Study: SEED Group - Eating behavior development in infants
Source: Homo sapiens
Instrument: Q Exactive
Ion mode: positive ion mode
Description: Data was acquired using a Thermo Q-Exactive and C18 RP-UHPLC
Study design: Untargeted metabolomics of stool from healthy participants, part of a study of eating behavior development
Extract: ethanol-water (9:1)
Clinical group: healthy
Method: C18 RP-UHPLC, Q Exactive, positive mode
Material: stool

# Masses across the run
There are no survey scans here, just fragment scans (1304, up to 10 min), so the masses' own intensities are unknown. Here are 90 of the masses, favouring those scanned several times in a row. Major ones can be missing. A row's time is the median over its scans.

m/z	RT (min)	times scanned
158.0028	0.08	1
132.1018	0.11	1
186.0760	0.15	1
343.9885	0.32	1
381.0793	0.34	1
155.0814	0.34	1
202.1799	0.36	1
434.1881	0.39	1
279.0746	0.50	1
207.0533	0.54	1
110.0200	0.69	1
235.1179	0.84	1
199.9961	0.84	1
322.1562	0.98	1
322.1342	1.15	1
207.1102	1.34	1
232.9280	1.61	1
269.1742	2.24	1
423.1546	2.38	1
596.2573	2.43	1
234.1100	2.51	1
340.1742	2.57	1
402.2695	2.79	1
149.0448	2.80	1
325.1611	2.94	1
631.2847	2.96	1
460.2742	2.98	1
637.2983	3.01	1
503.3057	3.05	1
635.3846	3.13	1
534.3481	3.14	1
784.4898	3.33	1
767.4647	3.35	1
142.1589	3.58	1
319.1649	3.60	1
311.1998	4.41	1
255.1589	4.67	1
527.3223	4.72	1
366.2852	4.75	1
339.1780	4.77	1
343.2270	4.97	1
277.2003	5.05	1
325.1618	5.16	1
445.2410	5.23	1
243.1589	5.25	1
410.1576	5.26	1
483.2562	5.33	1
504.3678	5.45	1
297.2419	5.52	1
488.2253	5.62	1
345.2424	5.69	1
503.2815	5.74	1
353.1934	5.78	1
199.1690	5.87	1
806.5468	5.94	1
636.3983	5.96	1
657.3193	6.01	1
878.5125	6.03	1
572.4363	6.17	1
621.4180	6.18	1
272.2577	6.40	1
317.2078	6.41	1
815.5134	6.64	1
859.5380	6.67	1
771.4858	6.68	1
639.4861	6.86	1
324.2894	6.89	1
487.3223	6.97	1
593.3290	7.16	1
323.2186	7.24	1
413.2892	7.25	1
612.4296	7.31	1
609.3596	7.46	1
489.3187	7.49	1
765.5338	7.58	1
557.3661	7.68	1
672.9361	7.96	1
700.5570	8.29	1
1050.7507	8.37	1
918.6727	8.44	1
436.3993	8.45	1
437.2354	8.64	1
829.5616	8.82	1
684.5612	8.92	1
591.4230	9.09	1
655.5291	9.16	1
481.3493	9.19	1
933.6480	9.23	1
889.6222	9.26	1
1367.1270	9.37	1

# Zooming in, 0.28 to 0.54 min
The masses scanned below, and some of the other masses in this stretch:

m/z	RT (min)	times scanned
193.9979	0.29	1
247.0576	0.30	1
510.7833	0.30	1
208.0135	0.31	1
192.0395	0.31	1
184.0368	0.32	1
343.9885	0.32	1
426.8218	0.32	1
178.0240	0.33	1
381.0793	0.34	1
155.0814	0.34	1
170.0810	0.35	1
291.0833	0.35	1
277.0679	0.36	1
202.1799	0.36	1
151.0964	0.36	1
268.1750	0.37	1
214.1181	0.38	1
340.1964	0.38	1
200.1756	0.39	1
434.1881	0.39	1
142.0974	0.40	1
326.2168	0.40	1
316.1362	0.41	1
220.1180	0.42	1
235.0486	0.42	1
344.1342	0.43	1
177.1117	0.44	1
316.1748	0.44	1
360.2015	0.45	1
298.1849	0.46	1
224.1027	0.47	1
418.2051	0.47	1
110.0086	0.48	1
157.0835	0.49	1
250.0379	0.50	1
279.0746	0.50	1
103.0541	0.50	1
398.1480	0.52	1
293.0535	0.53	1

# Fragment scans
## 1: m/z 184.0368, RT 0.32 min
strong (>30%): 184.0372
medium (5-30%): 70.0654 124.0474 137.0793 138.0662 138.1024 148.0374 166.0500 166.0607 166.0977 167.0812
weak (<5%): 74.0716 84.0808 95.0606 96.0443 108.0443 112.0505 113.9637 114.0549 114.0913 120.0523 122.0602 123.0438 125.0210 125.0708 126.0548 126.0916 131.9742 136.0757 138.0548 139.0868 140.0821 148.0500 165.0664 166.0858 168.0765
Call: Best ion formula, uncertain: C6H11KNO3+. This ion alone may not settle the call.

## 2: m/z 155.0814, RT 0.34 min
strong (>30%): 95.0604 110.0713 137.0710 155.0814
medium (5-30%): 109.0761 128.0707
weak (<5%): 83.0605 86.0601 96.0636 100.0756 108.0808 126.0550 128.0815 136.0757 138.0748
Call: C7H11N2O2+; most likely C7H10N2O2 as [M+H]+. No structure assigned. (p = 0.99).
Candidates for C7H10N2O2 [M+H]+, with the chance of each:
- 3-(1-methylimidazol-4-yl)propanoic acid, Cn1cnc(CCC(=O)O)c1 (0.13)
- other (0.87)
Peak assignments:
- m/z 155.0814 precursor
- m/z 137.0710 C7H9N2O+ (loss of H2O)
- m/z 128.0707 C6H10NO2+ (loss of HCN)
- m/z 109.0761 C6H9N2+ (loss of CH2O2)
- m/z 95.0604 C5H7N2+ (loss of C2H4O2)

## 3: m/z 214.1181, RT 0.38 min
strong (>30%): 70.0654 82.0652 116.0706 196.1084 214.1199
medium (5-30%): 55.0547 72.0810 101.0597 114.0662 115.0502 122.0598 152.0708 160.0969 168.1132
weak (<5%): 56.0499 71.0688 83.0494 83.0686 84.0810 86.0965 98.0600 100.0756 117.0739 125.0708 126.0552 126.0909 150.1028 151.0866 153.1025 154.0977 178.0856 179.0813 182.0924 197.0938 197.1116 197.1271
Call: Ion formula C9H16N3O3+; adduct and structure open. (p = 0.97).
Peak assignments:
- m/z 214.1199 precursor
- m/z 196.1084 C9H14N3O2+ (loss of H2O)
- m/z 168.1132 C8H14N3O+ (loss of CH2O2)
- m/z 160.0969 C7H14NO3+ (loss of C2H2N2)
- m/z 152.0708 C8H10NO2+ (loss of CH6N2O)
- m/z 122.0598 C7H8NO+ (loss of C2H8N2O2)
- m/z 116.0706 C5H10NO2+ (loss of C4H6N2O)
- m/z 115.0502 C4H7N2O2+ (loss of C5H9NO)
- m/z 114.0662 C4H8N3O+
- m/z 101.0597 C5H9O2+
- m/z 100.0756 C5H10NO+
- m/z 82.0652 C5H8N+
- m/z 72.0810 C4H10N+
- m/z 70.0654 C4H8N+
- m/z 56.0499 C3H6N+
- m/z 55.0547 C4H7+

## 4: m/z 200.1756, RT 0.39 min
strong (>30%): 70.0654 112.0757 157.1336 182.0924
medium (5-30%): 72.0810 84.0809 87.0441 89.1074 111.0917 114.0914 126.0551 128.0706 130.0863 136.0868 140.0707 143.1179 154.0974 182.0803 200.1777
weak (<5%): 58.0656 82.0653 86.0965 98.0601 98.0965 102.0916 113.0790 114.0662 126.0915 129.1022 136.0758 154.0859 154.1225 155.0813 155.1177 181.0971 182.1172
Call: Ion formula C10H22N3O+; adduct and structure open. (p = 0.99).
Peak assignments:
- m/z 200.1777 precursor
- m/z 157.1336 C8H17N2O+ (loss of C2H5N)
- m/z 155.1177 C8H15N2O+ (loss of C2H7N)
- m/z 143.1179 C7H15N2O+ (loss of C3H7N)
- m/z 129.1022 C6H13N2O+ (loss of C4H9N)
- m/z 114.0914 C6H12NO+ (loss of C4H10N2)
- m/z 114.0662 C4H8N3O+ (loss of C6H14)
- m/z 112.0757 C6H10NO+ (loss of C4H12N2)
- m/z 111.0917 C6H11N2+ (loss of C4H11NO)
- m/z 98.0965 C6H12N+
- m/z 89.1074 C4H13N2+
- m/z 86.0965 C5H12N+
- m/z 84.0809 C5H10N+
- m/z 72.0810 C4H10N+
- m/z 70.0654 C4H8N+
- m/z 58.0656 C3H8N+

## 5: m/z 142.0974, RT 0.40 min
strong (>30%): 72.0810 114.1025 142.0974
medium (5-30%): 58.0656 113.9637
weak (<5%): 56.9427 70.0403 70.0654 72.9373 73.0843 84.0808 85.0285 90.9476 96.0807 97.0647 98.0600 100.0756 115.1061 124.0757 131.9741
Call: Ion formula C6H12N3O+; adduct and structure open. (p = 0.95).
Candidates for C6H11N3O [M+H]+, with the chance of each:
- 2-imino-1,5,5-trimethylimidazolidin-4-one, CN1C(=N)NC(=O)C1(C)C (0.31)
- other (0.69)
Peak assignments:
- m/z 142.0974 precursor
- m/z 114.1025 C5H12N3+ (loss of CO)
- m/z 100.0756 C5H10NO+ (loss of CH2N2)
- m/z 84.0808 C5H10N+ (loss of CH2N2O)
- m/z 72.0810 C4H10N+ (loss of C2H2N2O)
- m/z 58.0656 C3H8N+ (loss of C3H4N2O)

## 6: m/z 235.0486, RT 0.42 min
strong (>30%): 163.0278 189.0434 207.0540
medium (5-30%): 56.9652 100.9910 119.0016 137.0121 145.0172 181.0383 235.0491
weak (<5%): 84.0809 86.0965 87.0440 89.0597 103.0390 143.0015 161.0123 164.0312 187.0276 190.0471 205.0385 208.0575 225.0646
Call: Reads as metal adduct ion. (p = 0.90)

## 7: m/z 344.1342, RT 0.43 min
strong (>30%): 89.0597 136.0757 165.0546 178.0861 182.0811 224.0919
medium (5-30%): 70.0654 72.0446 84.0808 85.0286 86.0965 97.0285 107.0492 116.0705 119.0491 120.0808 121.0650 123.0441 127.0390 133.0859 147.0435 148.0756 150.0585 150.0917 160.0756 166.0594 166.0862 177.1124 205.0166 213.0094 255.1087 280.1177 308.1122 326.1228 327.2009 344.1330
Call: Ion formula C15H22NO8+; adduct and structure open. (p = 1.00). Class: Carboxylic acids and derivatives.
Peak assignments:
- m/z 344.1330 precursor
- m/z 326.1228 C15H20NO7+ (loss of H2O)
- m/z 308.1122 C15H18NO6+ (loss of 2 H2O)
- m/z 280.1177 C14H18NO5+ (loss of CH2O2 + H2O)
- m/z 255.1087 C9H19O8+ (loss of C6H3N)
- m/z 224.0919 C11H14NO4+
- m/z 182.0811 C9H12NO3+
- m/z 178.0861 C10H12NO2+
- m/z 177.1124 C8H17O4+
- m/z 166.0862 C9H12NO2+
- m/z 165.0546 C9H9O3+
- m/z 160.0756 C10H10NO+
- m/z 150.0917 C9H12NO+
- m/z 148.0756 C9H10NO+
- m/z 147.0435 C9H7O2+
- m/z 136.0757 C8H10NO+
- m/z 127.0390 C6H7O3+
- m/z 123.0441 C7H7O2+
- m/z 121.0650 C8H9O+
- m/z 120.0808 C8H10N+
- m/z 119.0491 C8H7O+
- m/z 116.0705 C5H10NO2+
- m/z 107.0492 C7H7O+
- m/z 97.0285 C5H5O2+
- m/z 89.0597 C4H9O2+
- m/z 86.0965 C5H12N+
- m/z 85.0286 C4H5O2+
- m/z 84.0808 C5H10N+
- m/z 72.0446 C3H6NO+
- m/z 70.0654 C4H8N+

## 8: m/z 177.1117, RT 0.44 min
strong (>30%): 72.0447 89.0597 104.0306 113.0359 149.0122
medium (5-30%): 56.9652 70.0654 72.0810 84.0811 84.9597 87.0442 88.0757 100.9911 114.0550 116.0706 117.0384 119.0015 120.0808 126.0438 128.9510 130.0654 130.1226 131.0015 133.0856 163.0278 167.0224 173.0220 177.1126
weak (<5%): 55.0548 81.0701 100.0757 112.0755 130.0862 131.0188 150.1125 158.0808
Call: Best ion formula, uncertain: C8H17O4+. Much of the strong signal is not assigned to this ion.

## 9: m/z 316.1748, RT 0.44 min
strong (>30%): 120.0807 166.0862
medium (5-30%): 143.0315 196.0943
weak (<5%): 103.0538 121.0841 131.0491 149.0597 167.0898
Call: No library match. Ranked ion formulas (unconfirmed): C15H26NO6+ 0.81. If C15H26NO6+: assigned ions: 166.0862 C9H12NO2+, 120.0807 C8H10N+.

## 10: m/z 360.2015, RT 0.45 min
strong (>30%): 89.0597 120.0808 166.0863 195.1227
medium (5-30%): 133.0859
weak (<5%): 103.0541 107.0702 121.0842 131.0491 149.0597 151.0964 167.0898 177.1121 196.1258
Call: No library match. Ranked ion formulas (unconfirmed): C17H30NO7+ 0.89. If C17H30NO7+: peaks explained: 195.1227 C8H19O5+, 166.0863 C9H12NO2+, 89.0597 C4H9O2+.

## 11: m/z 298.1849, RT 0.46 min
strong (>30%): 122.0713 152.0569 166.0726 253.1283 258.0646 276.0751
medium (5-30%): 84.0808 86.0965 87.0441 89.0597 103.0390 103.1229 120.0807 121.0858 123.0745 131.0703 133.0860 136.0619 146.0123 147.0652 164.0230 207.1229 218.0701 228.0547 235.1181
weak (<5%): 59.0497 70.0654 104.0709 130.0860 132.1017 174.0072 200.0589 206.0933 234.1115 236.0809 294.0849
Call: Best ion formula, uncertain: C12H28NO7+. A better scan would help confirm this.

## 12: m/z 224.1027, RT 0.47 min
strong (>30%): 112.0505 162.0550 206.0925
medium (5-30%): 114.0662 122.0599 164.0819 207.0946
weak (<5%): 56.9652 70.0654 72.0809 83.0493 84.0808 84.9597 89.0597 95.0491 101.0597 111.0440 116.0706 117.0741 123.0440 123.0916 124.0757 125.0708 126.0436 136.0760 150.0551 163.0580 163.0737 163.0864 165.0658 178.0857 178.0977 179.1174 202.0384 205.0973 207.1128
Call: Ion formula C10H14N3O3+; adduct and structure open. (p = 0.97).
Peak assignments:
- m/z 206.0925 C10H12N3O2+ (loss of H2O)
- m/z 164.0819 C8H10N3O+ (loss of C2H4O2)
- m/z 163.0864 C9H11N2O+ (loss of CH3NO2)
- m/z 162.0550 C9H8NO2+ (loss of CH6N2O)
- m/z 123.0440 C7H7O2+
- m/z 122.0599 C7H8NO+
- m/z 114.0662 C4H8N3O+
- m/z 112.0505 C4H6N3O+
- m/z 111.0440 C6H7O2+
- m/z 95.0491 C6H7O+

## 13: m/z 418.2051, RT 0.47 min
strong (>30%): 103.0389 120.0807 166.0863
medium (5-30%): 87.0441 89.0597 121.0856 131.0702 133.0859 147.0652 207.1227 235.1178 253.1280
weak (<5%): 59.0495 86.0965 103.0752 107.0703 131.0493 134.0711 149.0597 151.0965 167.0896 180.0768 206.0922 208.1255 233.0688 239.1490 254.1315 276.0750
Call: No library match. Ranked ion formulas (unconfirmed): C19H32NO9+ 0.16. Low-mass fragments fit 120.0807 C8H10N+, 103.0389 C4H7O3+, 89.0597 C4H9O2+, 87.0441 C4H7O2+.

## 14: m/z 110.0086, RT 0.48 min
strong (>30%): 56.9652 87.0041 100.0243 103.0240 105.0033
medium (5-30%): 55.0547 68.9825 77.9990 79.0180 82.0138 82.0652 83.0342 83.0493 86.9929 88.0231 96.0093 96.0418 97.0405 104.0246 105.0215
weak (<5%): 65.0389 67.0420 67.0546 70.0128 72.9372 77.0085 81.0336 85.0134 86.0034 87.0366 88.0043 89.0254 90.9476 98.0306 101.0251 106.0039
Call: Probably not a sample metabolite as such: magnesium adduct ion, MgC3H4NO2+. (p = 0.82)

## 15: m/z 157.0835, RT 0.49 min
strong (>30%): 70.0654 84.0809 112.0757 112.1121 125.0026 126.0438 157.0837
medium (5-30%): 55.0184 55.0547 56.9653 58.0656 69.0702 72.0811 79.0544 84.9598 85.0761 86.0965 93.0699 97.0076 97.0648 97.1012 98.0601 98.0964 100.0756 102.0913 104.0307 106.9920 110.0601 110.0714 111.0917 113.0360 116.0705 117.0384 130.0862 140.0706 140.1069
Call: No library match. No confident formula. Low-mass fragments fit 116.0705 C5H10NO2+, 112.0757 C6H10NO+, 111.0917 C6H11N2+, 110.0601 C6H8NO+, 98.0601 C5H8NO+, 85.0761 C4H9N2+, 84.0809 C5H10N+.

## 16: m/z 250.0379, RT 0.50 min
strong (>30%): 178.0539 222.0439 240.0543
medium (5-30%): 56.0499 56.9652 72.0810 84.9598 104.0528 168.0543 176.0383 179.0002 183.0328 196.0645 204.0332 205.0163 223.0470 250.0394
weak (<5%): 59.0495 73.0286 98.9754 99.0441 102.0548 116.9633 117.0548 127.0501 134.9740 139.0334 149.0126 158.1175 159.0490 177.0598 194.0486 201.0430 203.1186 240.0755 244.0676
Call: Probably not a sample metabolite as such: calcium adduct ion, CaC10H12NO4+. (p = 0.94)

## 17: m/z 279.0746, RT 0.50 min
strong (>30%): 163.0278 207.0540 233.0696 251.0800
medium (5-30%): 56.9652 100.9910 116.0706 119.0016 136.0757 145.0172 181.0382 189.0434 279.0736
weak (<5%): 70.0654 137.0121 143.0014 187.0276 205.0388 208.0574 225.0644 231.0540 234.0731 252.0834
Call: Reads as metal adduct ion. (p = 0.60)

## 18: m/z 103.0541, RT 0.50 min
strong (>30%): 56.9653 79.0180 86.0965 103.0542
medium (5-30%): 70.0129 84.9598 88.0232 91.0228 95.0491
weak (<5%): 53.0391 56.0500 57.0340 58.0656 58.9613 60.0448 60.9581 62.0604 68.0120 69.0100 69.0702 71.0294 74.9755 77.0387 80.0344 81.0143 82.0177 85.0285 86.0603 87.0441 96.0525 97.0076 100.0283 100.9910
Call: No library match. No confident formula.

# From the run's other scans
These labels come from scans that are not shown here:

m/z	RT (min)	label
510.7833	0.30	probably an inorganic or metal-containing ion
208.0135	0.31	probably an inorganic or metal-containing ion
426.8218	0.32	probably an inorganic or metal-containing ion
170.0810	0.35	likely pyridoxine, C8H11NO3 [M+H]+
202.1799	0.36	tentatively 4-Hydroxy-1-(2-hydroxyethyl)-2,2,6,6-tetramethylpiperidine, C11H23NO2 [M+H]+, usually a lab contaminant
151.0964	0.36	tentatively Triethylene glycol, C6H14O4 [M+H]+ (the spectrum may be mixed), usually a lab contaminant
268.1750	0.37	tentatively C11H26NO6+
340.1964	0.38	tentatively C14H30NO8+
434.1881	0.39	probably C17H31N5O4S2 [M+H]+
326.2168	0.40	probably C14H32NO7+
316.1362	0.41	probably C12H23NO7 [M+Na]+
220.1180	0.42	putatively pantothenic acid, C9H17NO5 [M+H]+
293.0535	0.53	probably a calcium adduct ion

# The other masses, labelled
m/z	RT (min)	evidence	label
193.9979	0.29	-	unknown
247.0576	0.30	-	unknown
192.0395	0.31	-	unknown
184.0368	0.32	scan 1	tentatively C6H11KNO3+
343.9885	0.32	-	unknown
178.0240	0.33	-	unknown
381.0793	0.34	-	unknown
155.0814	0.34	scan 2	probably C7H10N2O2 [M+H]+
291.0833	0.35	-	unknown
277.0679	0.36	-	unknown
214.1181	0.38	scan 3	C9H16N3O3+
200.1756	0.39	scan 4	C10H22N3O+
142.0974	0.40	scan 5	C6H12N3O+
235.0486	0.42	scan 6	probably a metal adduct ion
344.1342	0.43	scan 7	C15H22NO8+
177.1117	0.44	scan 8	tentatively C8H17O4+ (the spectrum may be mixed)
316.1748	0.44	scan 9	unknown
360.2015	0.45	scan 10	unknown
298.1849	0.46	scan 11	tentatively C12H28NO7+
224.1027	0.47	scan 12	C10H14N3O3+
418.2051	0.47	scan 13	unknown
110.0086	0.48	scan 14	probably a magnesium adduct ion
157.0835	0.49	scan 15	unknown
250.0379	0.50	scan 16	probably a calcium adduct ion
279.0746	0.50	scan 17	probably a metal adduct ion
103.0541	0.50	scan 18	unknown
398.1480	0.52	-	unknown